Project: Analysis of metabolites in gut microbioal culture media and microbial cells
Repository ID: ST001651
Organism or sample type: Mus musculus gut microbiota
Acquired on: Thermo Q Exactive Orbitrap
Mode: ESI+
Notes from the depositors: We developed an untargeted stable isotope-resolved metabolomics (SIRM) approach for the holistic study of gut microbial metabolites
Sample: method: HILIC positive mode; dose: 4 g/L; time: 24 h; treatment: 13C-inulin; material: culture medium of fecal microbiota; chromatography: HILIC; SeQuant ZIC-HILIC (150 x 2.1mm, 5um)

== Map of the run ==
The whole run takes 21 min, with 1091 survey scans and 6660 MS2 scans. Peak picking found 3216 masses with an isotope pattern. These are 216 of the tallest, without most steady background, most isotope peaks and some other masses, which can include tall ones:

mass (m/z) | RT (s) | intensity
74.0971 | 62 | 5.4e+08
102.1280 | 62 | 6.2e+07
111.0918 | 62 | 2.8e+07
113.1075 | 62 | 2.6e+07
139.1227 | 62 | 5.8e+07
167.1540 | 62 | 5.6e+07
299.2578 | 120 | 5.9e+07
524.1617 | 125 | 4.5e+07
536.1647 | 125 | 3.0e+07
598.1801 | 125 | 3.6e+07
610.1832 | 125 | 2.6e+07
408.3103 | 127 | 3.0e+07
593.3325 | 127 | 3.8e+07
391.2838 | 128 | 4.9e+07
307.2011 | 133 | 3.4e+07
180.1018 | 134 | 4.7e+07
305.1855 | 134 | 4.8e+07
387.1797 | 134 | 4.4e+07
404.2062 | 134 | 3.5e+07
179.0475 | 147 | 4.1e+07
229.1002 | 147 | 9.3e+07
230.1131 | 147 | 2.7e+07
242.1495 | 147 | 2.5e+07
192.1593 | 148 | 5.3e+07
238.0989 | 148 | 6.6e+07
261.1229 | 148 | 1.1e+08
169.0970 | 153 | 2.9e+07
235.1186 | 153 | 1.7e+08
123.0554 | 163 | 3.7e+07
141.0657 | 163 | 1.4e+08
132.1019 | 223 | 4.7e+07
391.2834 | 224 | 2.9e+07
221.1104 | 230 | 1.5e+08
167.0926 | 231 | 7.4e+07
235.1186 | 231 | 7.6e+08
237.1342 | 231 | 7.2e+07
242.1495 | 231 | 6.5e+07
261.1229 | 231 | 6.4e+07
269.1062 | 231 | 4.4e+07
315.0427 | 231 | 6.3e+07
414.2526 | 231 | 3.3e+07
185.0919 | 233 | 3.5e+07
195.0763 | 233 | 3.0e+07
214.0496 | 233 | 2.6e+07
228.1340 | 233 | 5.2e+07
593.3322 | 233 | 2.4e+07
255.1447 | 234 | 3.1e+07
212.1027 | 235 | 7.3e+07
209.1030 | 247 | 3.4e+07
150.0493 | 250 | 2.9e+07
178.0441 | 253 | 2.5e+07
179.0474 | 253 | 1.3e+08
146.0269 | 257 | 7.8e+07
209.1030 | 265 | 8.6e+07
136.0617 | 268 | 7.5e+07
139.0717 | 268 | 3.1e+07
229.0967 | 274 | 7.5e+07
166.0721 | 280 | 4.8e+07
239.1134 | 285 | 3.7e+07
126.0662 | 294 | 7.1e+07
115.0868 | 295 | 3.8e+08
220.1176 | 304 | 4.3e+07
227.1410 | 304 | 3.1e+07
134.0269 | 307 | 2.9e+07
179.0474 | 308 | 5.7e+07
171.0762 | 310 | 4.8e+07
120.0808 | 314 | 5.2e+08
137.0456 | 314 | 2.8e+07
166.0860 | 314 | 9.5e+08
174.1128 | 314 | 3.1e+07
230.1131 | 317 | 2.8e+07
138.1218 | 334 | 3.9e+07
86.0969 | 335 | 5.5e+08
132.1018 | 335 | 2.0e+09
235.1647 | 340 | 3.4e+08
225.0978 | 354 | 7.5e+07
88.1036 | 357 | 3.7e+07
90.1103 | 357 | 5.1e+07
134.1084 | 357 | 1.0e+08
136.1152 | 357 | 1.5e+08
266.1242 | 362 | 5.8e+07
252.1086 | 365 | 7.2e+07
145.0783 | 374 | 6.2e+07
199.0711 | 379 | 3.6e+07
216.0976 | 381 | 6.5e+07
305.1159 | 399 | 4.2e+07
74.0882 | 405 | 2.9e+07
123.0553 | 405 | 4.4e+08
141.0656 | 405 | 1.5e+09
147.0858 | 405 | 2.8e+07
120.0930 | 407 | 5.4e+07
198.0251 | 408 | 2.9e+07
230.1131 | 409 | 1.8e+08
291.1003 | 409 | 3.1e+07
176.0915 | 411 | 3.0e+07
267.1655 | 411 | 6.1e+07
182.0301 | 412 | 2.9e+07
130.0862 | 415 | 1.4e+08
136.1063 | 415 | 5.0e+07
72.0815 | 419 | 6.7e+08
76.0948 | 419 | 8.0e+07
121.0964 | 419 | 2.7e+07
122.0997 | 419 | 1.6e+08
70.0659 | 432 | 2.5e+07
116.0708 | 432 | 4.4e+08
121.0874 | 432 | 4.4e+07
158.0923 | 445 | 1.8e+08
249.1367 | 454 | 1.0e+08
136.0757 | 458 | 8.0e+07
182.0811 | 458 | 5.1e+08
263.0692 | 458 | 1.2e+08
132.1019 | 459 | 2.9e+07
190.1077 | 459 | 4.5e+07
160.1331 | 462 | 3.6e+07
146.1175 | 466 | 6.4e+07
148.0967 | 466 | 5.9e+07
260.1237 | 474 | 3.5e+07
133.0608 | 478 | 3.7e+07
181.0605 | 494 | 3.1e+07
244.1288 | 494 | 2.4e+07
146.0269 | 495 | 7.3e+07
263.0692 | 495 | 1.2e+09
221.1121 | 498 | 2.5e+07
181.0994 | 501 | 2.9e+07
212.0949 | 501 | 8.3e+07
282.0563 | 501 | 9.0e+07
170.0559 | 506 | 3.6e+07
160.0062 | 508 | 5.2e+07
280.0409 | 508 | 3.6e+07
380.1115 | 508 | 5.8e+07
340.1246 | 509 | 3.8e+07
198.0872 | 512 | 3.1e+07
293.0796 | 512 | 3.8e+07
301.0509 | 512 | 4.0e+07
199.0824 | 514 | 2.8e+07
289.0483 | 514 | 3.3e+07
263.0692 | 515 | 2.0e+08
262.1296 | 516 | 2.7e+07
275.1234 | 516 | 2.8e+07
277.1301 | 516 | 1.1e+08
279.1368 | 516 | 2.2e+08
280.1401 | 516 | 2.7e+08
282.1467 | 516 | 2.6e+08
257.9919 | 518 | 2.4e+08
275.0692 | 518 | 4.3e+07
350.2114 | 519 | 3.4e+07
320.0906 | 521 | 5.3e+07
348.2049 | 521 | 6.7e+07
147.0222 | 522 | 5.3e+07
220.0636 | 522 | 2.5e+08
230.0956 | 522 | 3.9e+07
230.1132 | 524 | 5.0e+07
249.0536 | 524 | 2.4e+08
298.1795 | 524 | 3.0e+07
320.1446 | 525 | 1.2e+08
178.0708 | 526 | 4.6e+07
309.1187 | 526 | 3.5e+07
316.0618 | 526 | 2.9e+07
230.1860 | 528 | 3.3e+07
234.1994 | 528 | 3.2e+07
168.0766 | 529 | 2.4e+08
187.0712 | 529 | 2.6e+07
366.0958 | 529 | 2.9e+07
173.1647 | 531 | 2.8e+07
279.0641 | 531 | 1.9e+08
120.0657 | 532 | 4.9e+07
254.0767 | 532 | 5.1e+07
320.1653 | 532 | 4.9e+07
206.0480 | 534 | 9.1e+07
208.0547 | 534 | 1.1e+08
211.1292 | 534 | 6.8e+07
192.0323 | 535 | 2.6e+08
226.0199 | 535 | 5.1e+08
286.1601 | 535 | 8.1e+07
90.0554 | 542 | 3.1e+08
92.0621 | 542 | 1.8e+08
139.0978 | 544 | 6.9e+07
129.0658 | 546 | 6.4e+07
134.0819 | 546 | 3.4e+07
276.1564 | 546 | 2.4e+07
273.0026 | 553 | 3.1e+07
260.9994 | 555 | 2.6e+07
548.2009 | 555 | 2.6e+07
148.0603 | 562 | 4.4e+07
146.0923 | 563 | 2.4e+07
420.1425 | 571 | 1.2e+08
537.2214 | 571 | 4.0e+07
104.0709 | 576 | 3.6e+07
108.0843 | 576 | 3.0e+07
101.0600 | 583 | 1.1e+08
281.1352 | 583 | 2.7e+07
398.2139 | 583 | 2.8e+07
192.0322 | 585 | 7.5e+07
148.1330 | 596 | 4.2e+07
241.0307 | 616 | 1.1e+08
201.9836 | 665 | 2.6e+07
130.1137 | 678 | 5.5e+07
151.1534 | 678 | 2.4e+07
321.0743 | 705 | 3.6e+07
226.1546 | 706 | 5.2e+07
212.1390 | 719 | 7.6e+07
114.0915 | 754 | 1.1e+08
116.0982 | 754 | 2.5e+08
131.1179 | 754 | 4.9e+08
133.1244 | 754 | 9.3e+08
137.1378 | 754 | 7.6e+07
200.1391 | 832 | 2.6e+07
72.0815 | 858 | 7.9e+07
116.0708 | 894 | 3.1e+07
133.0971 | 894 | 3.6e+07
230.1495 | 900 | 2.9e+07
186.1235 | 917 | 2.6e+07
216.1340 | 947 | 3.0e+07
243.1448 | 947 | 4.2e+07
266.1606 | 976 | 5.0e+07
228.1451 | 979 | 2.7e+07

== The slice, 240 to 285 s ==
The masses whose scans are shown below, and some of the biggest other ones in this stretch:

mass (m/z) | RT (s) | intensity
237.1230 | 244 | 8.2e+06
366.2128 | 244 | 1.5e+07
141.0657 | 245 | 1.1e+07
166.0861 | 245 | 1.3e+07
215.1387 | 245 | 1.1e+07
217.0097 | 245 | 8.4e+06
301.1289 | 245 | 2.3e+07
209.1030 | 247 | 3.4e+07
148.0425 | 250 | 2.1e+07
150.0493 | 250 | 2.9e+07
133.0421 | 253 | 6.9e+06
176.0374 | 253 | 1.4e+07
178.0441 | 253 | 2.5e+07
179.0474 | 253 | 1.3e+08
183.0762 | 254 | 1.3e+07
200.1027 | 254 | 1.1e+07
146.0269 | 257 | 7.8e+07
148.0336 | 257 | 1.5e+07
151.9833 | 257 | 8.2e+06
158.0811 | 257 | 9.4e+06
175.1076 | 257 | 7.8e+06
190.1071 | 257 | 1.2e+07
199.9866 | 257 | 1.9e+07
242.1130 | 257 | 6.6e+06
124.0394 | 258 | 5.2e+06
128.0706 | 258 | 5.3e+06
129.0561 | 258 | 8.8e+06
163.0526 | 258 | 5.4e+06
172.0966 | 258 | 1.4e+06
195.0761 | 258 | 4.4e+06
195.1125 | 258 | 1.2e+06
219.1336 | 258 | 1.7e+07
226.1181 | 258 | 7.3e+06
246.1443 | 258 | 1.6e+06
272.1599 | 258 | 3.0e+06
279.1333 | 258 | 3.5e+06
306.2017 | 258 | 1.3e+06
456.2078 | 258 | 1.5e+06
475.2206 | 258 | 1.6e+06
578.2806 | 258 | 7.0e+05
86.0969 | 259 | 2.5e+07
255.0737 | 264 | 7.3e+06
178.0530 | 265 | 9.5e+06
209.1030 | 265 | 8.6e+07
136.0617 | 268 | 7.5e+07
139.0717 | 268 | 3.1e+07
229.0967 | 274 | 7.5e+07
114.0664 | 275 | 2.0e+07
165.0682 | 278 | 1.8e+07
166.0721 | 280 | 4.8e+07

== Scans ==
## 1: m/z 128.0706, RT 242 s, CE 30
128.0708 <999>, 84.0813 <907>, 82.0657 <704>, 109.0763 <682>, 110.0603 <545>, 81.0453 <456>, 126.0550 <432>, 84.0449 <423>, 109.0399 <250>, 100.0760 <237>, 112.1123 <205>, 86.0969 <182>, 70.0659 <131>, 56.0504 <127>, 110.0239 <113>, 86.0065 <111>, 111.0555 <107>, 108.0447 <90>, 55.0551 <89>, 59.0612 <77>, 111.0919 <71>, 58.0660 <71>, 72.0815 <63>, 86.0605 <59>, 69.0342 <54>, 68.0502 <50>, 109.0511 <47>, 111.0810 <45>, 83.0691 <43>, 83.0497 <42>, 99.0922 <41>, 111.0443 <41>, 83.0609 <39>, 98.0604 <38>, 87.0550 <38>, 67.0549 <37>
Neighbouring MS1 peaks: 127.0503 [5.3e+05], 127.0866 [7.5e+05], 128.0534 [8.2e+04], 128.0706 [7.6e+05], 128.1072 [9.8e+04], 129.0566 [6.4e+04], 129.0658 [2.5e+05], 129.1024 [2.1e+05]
The ion is C6H10NO2+. (p = 0.97).
Annotated peaks: 55.0551 C4H7+ | 56.0504 C3H6N+ | 58.0660 C3H8N+ | 67.0549 C5H7+ | 68.0502 C4H6N+ | 69.0342 C4H5O+ | 70.0659 C4H8N+ | 72.0815 C4H10N+ | 82.0657 C5H8N+ | 84.0449 C4H6NO+ | 84.0813 C5H10N+ | 86.0605 C4H8NO+ | 98.0604 C5H8NO+ | 100.0760 C5H10NO+ | 110.0603 C6H8NO+ | 111.0443 C6H7O2+ | 128.0708 C6H10NO2+ precursor

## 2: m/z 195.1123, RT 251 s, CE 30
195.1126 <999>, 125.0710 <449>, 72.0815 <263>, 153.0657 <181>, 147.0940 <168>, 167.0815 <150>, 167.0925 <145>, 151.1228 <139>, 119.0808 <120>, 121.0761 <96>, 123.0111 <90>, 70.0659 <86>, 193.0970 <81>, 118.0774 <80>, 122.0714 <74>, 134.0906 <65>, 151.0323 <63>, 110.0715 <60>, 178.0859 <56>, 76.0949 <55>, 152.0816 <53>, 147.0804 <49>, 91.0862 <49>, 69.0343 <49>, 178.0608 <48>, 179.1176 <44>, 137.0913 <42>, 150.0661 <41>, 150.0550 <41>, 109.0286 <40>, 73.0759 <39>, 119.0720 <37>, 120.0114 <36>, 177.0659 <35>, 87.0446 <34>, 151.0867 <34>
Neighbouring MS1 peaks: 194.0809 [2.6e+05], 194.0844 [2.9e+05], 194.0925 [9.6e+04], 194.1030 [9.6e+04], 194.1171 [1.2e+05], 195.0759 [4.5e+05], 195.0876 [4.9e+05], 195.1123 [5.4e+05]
Best ion formula, uncertain: C10H15N2O2+. (p = 0.63) The spectrum may be mixed.
Annotated peaks: 69.0343 C4H5O+ | 70.0659 C4H8N+ | 72.0815 C4H10N+ | 73.0759 C3H9N2+ | 87.0446 C4H7O2+ | 91.0862 C3H11N2O+ | 109.0286 C6H5O2+ | 118.0774 C9H10+• | 119.0808 C4H11N2O2+ | 121.0761 C7H9N2+ | 125.0710 C6H9N2O+ | 150.0550 C8H8NO2+ | 151.0867 C8H11N2O+ | 151.1228 C9H15N2+ | 153.0657 C7H9N2O2+ | 167.0815 C8H11N2O2+ | 178.0859 C10H12NO2+ | 195.1126 C10H15N2O2+ precursor

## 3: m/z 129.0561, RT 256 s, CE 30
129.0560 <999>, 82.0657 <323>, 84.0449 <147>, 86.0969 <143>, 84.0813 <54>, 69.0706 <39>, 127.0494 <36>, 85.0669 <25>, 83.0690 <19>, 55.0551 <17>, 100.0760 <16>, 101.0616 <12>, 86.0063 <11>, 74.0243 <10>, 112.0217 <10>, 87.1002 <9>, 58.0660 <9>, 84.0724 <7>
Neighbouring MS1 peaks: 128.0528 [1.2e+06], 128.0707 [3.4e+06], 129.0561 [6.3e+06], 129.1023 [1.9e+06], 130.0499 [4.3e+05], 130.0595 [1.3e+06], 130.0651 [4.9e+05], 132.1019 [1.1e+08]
By mass alone: 69.0706 C5H9+. No confident formula. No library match.

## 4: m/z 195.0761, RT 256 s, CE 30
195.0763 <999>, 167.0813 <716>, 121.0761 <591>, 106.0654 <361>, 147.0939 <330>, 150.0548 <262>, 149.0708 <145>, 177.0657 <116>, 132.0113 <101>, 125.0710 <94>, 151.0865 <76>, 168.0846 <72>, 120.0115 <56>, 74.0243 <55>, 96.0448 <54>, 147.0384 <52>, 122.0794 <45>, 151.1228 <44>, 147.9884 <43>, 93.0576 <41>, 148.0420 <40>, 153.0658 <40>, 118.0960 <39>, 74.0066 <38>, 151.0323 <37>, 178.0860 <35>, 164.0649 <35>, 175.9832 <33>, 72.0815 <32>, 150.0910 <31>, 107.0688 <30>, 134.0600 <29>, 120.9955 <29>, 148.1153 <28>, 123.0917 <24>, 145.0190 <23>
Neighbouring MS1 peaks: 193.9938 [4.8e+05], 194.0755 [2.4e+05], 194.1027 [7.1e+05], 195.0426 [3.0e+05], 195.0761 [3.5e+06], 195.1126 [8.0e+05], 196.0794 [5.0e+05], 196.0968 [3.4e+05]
The ion is C9H11N2O3+. (p = 1.00).
Annotated peaks: 74.0243 C2H4NO2+ | 96.0448 C5H6NO+ | 106.0654 C7H8N+ | 121.0761 C7H9N2+ | 125.0710 C6H9N2O+ | 134.0600 C8H8NO+ | 149.0708 C8H9N2O+ | 150.0548 C8H8NO2+ | 151.0865 C8H11N2O+ | 153.0658 C7H9N2O2+ | 167.0813 C8H11N2O2+ | 177.0657 C9H9N2O2+ | 195.0763 C9H11N2O3+ precursor

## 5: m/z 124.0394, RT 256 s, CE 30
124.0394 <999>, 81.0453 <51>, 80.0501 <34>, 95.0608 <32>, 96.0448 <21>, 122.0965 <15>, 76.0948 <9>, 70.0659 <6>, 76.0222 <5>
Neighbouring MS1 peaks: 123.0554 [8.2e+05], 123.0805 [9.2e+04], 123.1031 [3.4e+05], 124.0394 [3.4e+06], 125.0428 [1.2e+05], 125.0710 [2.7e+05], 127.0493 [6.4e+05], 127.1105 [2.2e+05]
Ion C6H6NO2+, likely [M+H]+ of C6H5NO2; structure open.

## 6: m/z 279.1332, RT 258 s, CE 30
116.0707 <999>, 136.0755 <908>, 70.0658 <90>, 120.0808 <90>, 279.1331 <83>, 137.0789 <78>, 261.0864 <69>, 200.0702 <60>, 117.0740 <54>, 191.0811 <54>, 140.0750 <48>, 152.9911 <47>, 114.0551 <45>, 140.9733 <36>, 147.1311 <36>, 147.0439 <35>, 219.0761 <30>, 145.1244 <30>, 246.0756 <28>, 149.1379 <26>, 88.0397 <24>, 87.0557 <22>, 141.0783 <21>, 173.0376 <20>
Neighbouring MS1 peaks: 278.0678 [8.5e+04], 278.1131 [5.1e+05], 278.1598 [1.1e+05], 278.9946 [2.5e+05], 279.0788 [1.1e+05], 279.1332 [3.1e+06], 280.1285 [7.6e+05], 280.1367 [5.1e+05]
Putatively tyrosyl-proline (C14H18N2O4, [M+H]+): C(=O)(C(N)Cc1ccc(O)cc1)N1CCCC1C(=O)O.
Annotated peaks: 70.0658 C4H8N+ pyrrolinium (proline/pyrrolidine immonium) | 114.0551 C5H8NO2+ (piece *N1CCCC1C(=O)O) | 116.0707 C5H10NO2+ (piece *N1CCCC1C(=O)O) | 120.0808 C8H10N+ phenylalanine immonium | 136.0755 C8H10NO+ tyrosine immonium | 147.0439 C9H7O2+ | 279.1331 C14H19N2O4+ precursor

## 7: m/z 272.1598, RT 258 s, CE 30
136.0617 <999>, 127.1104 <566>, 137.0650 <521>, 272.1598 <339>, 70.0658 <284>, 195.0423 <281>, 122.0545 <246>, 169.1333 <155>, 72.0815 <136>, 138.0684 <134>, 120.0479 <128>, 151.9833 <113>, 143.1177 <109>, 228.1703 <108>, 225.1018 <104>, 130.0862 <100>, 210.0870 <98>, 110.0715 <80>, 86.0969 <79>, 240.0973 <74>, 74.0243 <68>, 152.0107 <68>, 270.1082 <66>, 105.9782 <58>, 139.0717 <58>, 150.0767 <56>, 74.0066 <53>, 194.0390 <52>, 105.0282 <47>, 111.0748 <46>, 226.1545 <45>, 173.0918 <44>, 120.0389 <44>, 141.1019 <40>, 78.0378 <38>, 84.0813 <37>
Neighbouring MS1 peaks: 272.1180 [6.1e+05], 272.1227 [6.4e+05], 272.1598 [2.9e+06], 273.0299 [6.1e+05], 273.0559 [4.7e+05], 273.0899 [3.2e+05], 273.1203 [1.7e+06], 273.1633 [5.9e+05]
Neutral losses: CO2 to 228.1703, C5H7NO3 to 143.1177. By mass alone: 143.1177 C7H15N2O+, 136.0617 C5H6N5+, 130.0862 C6H12NO2+, 110.0715 C5H8N3+, 86.0969 C5H12N+, 74.0243 C2H4NO2+, 72.0815 C4H10N+, 70.0658 C4H8N+. No confident formula. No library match.

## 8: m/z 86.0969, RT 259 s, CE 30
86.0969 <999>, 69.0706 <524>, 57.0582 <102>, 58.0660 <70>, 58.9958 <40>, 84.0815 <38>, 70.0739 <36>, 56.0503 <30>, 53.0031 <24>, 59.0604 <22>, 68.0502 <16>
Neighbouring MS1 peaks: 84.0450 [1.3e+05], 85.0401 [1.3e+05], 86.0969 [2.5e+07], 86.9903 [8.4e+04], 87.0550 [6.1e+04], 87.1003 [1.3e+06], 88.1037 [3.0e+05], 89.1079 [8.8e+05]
Neutral losses: NH3 to 69.0706, C2H4 to 58.0660. By mass alone: 84.0815 C5H10N+, 69.0706 C5H9+. No confident formula. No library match.

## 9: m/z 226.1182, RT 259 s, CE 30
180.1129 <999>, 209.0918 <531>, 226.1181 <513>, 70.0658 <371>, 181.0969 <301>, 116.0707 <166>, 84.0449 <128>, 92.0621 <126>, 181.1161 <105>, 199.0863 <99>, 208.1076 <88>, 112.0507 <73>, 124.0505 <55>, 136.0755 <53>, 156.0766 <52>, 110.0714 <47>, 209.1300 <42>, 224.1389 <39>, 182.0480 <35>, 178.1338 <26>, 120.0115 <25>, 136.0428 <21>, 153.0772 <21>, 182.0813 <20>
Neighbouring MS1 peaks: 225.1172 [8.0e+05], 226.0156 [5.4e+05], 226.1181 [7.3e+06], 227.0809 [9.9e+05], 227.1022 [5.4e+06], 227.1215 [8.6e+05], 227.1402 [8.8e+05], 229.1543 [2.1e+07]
Ion C10H16N3O3+, likely [M+H]+ of C10H15N3O3; structure open. (p = 0.86).
Annotated peaks: 70.0658 C4H8N+ | 84.0449 C4H6NO+ | 92.0621 C7H8+• | 110.0714 C5H8N3+ | 112.0507 C4H6N3O+ | 116.0707 C5H10NO2+ | 124.0505 C5H6N3O+ | 136.0755 C8H10NO+ | 156.0766 C6H10N3O2+ | 180.1129 C9H14N3O+ | 181.0969 C9H13N2O2+ | 208.1076 C10H14N3O2+ | 209.0918 C10H13N2O3+ | 226.1181 C10H16N3O3+ precursor

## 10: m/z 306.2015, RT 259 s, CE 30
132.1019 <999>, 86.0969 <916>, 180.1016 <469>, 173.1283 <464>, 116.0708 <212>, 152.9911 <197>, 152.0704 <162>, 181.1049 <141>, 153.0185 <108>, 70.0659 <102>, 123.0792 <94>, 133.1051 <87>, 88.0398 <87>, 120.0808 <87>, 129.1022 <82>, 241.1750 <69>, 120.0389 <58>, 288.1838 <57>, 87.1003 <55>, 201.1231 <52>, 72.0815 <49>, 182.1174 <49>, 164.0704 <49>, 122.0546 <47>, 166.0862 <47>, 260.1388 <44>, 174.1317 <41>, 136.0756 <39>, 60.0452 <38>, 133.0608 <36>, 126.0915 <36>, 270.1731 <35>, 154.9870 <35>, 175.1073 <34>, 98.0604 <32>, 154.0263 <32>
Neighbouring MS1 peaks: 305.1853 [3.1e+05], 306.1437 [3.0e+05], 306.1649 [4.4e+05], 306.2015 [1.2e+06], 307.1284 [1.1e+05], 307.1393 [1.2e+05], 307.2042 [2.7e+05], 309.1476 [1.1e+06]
By mass alone: 132.1019 C6H14NO2+, 129.1022 C6H13N2O+, 120.0808 C8H10N+, 116.0708 C5H10NO2+, 88.0398 C3H6NO2+, 86.0969 C5H12N+, 70.0659 C4H8N+. Formula candidates: C13H28N3O5+ 0.40. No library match.

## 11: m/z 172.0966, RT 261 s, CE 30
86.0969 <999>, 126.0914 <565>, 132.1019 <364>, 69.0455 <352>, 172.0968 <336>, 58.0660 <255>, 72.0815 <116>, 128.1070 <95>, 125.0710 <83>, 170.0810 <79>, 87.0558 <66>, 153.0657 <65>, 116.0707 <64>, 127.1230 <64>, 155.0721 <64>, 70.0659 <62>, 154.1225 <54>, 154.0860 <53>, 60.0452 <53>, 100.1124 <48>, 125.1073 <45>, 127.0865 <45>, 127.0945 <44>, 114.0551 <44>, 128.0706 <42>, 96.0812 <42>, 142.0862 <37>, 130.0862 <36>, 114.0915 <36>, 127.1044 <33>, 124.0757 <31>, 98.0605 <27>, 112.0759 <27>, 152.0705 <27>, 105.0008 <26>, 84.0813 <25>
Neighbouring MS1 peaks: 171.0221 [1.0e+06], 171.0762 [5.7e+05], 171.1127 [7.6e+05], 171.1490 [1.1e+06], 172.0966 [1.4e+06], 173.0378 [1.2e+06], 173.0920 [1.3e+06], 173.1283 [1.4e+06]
Ion C8H14NO3+, likely [M+H]+ of C8H13NO3; structure open. (p = 0.82).
Annotated peaks: 58.0660 C3H8N+ | 60.0452 C2H6NO+ | 70.0659 C4H8N+ | 72.0815 C4H10N+ | 86.0969 C5H12N+ | 96.0812 C6H10N+ | 100.1124 C6H14N+ | 114.0551 C5H8NO2+ | 116.0707 C5H10NO2+ | 126.0914 C7H12NO+ | 128.0706 C6H10NO2+ | 128.1070 C7H14NO+ | 154.0860 C8H12NO2+ | 172.0968 C8H14NO3+ precursor

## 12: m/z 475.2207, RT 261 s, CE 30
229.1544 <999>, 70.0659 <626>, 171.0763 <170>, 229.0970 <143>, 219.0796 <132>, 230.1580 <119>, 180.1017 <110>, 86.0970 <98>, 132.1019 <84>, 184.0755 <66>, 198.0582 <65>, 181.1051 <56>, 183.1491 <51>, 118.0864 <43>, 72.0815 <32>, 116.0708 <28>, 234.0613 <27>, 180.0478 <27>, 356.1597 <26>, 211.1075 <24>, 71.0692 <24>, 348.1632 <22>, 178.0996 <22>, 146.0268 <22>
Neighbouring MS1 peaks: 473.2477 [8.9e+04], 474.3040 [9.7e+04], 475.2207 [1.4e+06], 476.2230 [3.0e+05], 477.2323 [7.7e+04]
The ion is C20H35N4O7S+. (p = 1.00).
Annotated peaks: 70.0659 C4H8N+ | 86.0970 C5H12N+ | 118.0864 C5H12NO2+ | 132.1019 C6H14NO2+ | 171.0763 C7H11N2O3+ | 180.1017 C10H14NO2+ | 181.1051 C11H17S+ | 183.1491 C10H19N2O+ | 198.0582 C9H12NO2S+ | 219.0796 C8H15N2O3S+ | 229.1544 C11H21N2O3+

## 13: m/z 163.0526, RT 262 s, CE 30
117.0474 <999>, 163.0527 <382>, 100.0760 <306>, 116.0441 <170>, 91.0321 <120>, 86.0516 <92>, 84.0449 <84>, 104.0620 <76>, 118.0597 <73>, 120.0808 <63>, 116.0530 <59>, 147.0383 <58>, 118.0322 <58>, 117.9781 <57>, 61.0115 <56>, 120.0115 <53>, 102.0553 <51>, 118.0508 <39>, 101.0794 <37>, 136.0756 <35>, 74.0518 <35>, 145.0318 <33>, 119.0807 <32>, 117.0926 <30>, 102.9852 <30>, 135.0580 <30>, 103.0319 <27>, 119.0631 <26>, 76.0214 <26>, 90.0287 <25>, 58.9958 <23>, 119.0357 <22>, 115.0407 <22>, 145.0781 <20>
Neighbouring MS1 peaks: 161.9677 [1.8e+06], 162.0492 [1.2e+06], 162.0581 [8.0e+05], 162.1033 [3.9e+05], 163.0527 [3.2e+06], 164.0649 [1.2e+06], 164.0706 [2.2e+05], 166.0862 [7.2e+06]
Neutral losses: CH2O2 to 117.0474. By mass alone: 102.0553 C4H8NO2+, 100.0760 C5H10NO+, 84.0449 C4H6NO+. No confident formula. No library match.

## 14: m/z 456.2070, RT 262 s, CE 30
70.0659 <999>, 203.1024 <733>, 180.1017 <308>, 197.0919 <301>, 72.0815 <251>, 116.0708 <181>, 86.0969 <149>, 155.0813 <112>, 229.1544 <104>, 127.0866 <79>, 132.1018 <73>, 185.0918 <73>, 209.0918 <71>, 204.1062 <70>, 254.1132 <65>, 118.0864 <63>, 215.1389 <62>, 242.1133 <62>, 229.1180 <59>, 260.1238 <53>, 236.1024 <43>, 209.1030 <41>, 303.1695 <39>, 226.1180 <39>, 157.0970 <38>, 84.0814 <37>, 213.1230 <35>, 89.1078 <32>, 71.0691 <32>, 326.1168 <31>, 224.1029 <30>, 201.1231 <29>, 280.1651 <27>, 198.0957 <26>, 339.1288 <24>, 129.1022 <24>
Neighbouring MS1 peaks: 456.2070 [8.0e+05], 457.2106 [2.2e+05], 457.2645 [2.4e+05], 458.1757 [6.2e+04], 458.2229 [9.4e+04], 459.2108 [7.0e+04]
Ion C19H30N5O8+, likely [M+H]+ of C19H29N5O8; structure open. (p = 0.95). Likely class: Polypeptides.
Annotated peaks: 70.0659 C4H8N+ | 72.0815 C4H10N+ | 86.0969 C5H12N+ | 116.0708 C5H10NO2+ | 118.0864 C5H12NO2+ | 127.0866 C6H11N2O+ | 132.1018 C6H14NO2+ | 155.0813 C7H11N2O2+ | 180.1017 C10H14NO2+ | 185.0918 C8H13N2O3+ | 197.0919 C9H13N2O3+ | 203.1024 C8H15N2O4+ | 209.0918 C10H13N2O3+ | 215.1389 C10H19N2O3+ | 229.1180 C10H17N2O4+ | 229.1544 C11H21N2O3+ | 236.1024 C11H14N3O3+ | 242.1133 C10H16N3O4+ | 254.1132 C11H16N3O4+ | 260.1238 C10H18N3O5+
Ranked candidates for C19H29N5O8 [M+H]+: CC(=O)NCC(=O)N1CCCC1C(=O)NCC(=O)N1CCCC1C(=O)NC(CO)C(=O)O (in silico), p=13% | not listed, p=87%

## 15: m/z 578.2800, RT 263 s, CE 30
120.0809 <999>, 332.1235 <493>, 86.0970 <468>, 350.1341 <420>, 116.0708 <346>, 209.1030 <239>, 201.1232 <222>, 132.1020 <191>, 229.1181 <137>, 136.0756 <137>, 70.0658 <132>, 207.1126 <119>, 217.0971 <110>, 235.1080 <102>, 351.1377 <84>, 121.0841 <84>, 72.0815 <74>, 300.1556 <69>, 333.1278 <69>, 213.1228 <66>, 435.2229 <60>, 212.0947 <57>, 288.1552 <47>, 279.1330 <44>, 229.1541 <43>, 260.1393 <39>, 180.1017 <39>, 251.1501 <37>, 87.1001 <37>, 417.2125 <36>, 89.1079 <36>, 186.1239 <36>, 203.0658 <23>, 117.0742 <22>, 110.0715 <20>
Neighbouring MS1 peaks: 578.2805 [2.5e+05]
By mass alone: 136.0756 C8H10NO+, 132.1020 C6H14NO2+, 120.0809 C8H10N+, 116.0708 C5H10NO2+, 86.0970 C5H12N+, 72.0815 C4H10N+, 70.0658 C4H8N+. No confident formula. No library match.

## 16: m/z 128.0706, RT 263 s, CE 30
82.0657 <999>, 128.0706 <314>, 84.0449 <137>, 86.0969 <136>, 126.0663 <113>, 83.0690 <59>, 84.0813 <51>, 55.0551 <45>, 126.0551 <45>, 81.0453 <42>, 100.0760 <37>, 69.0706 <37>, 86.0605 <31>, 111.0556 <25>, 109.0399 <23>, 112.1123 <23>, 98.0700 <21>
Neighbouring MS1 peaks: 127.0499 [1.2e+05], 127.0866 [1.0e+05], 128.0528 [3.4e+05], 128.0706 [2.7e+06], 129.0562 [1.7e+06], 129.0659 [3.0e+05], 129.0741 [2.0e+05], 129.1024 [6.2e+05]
The ion is C6H10NO2+. May be an in-source fragment. (p = 0.99).
Annotated peaks: 55.0551 C4H7+ | 82.0657 C5H8N+ | 84.0449 C4H6NO+ | 84.0813 C5H10N+ | 128.0706 C6H10NO2+ precursor

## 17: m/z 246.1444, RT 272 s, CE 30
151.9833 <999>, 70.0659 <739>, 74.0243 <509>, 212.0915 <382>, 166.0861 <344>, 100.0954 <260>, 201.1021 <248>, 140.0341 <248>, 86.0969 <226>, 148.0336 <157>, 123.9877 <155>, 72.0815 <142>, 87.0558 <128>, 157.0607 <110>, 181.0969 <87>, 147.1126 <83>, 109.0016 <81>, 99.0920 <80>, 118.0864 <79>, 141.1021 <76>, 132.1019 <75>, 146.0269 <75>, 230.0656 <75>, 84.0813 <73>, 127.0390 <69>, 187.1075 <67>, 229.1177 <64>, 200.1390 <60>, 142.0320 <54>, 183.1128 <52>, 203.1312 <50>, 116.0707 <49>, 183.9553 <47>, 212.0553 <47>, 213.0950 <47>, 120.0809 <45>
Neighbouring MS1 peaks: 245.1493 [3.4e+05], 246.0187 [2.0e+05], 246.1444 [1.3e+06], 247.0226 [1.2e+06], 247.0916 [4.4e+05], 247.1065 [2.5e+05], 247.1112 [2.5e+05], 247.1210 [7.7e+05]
Ion C10H20N3O4+, likely [M+H]+ of C10H19N3O4; structure open.

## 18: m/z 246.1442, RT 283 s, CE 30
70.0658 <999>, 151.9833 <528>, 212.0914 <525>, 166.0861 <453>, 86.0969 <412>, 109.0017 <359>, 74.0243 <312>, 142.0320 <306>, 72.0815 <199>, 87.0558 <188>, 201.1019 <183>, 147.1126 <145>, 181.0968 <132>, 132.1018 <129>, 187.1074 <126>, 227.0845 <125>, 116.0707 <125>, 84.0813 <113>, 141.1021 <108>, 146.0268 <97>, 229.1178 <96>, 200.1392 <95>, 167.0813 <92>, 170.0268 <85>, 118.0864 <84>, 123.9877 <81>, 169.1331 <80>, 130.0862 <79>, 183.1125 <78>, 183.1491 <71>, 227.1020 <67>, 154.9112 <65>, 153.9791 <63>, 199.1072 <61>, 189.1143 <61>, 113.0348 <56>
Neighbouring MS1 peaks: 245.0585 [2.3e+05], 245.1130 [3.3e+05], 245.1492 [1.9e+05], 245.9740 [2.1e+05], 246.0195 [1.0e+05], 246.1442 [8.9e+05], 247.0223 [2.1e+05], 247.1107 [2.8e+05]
Ion C10H20N3O4+, likely [M+H]+ of C10H19N3O4; structure open. (p = 0.96).
Annotated peaks: 70.0658 C4H8N+ | 72.0815 C4H10N+ | 74.0243 C2H4NO2+ | 84.0813 C5H10N+ | 86.0969 C5H12N+ | 87.0558 C3H7N2O+ | 113.0348 C4H5N2O2+ | 116.0707 C5H10NO2+ | 118.0864 C5H12NO2+ | 130.0862 C6H12NO2+ | 132.1018 C6H14NO2+ | 141.1021 C7H13N2O+ | 147.1126 C6H15N2O2+ | 166.0861 C9H12NO2+ | 167.0813 C8H11N2O2+ | 169.1331 C9H17N2O+ | 181.0968 C9H13N2O2+ | 183.1125 C9H15N2O2+ | 187.1074 C8H15N2O3+ | 199.1072 C9H15N2O3+ | 200.1392 C9H18N3O2+ | 229.1178 C10H17N2O4+

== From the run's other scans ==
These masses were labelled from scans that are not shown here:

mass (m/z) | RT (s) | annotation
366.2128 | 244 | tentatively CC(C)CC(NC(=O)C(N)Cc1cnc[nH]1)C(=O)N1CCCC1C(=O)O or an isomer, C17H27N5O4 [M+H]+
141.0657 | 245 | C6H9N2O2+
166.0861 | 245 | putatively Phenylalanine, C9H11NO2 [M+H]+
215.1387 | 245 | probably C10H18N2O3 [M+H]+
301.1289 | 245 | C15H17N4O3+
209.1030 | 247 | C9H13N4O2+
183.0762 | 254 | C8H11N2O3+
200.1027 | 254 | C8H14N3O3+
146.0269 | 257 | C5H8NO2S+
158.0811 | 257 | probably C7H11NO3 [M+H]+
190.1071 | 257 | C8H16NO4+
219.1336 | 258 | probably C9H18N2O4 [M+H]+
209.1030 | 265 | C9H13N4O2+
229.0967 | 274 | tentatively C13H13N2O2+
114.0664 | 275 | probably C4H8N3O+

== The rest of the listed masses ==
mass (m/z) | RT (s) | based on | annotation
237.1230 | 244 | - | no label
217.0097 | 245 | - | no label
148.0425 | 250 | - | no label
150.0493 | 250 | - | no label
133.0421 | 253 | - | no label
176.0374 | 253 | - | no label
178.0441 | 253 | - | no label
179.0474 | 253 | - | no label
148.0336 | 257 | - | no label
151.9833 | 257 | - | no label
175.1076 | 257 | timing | probably [M+NH4]+ of the molecule that gives 158.0811 (C7H11NO3)
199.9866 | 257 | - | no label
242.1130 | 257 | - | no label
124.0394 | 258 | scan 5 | probably C6H5NO2 [M+H]+
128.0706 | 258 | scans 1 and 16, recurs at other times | C6H10NO2+ (perhaps background, or a peak's tail)
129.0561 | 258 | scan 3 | no label
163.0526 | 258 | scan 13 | no label
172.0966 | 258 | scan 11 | probably C8H13NO3 [M+H]+
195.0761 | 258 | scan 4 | C9H11N2O3+
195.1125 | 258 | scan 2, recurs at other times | tentatively C10H15N2O2+ (the spectrum may be mixed) (perhaps background, or a peak's tail)
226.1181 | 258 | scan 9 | probably C10H15N3O3 [M+H]+
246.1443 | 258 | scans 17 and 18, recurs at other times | probably C10H19N3O4 [M+H]+ (perhaps background, or a peak's tail)
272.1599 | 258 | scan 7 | no label
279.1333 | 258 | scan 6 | putatively tyrosyl-proline, C14H18N2O4 [M+H]+
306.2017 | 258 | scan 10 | no label
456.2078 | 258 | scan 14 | probably C19H29N5O8 [M+H]+
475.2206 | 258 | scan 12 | C20H35N4O7S+
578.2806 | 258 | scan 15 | no label
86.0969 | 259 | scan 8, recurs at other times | no label (perhaps background, or a peak's tail)
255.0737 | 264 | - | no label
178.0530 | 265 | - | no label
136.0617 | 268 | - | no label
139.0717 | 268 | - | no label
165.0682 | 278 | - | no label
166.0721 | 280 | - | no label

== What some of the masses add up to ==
- At 257 s, 2 masses probably come from one molecule, C7H11NO3: 158.0811 [M+H]+ and 175.1076 [M+NH4]+.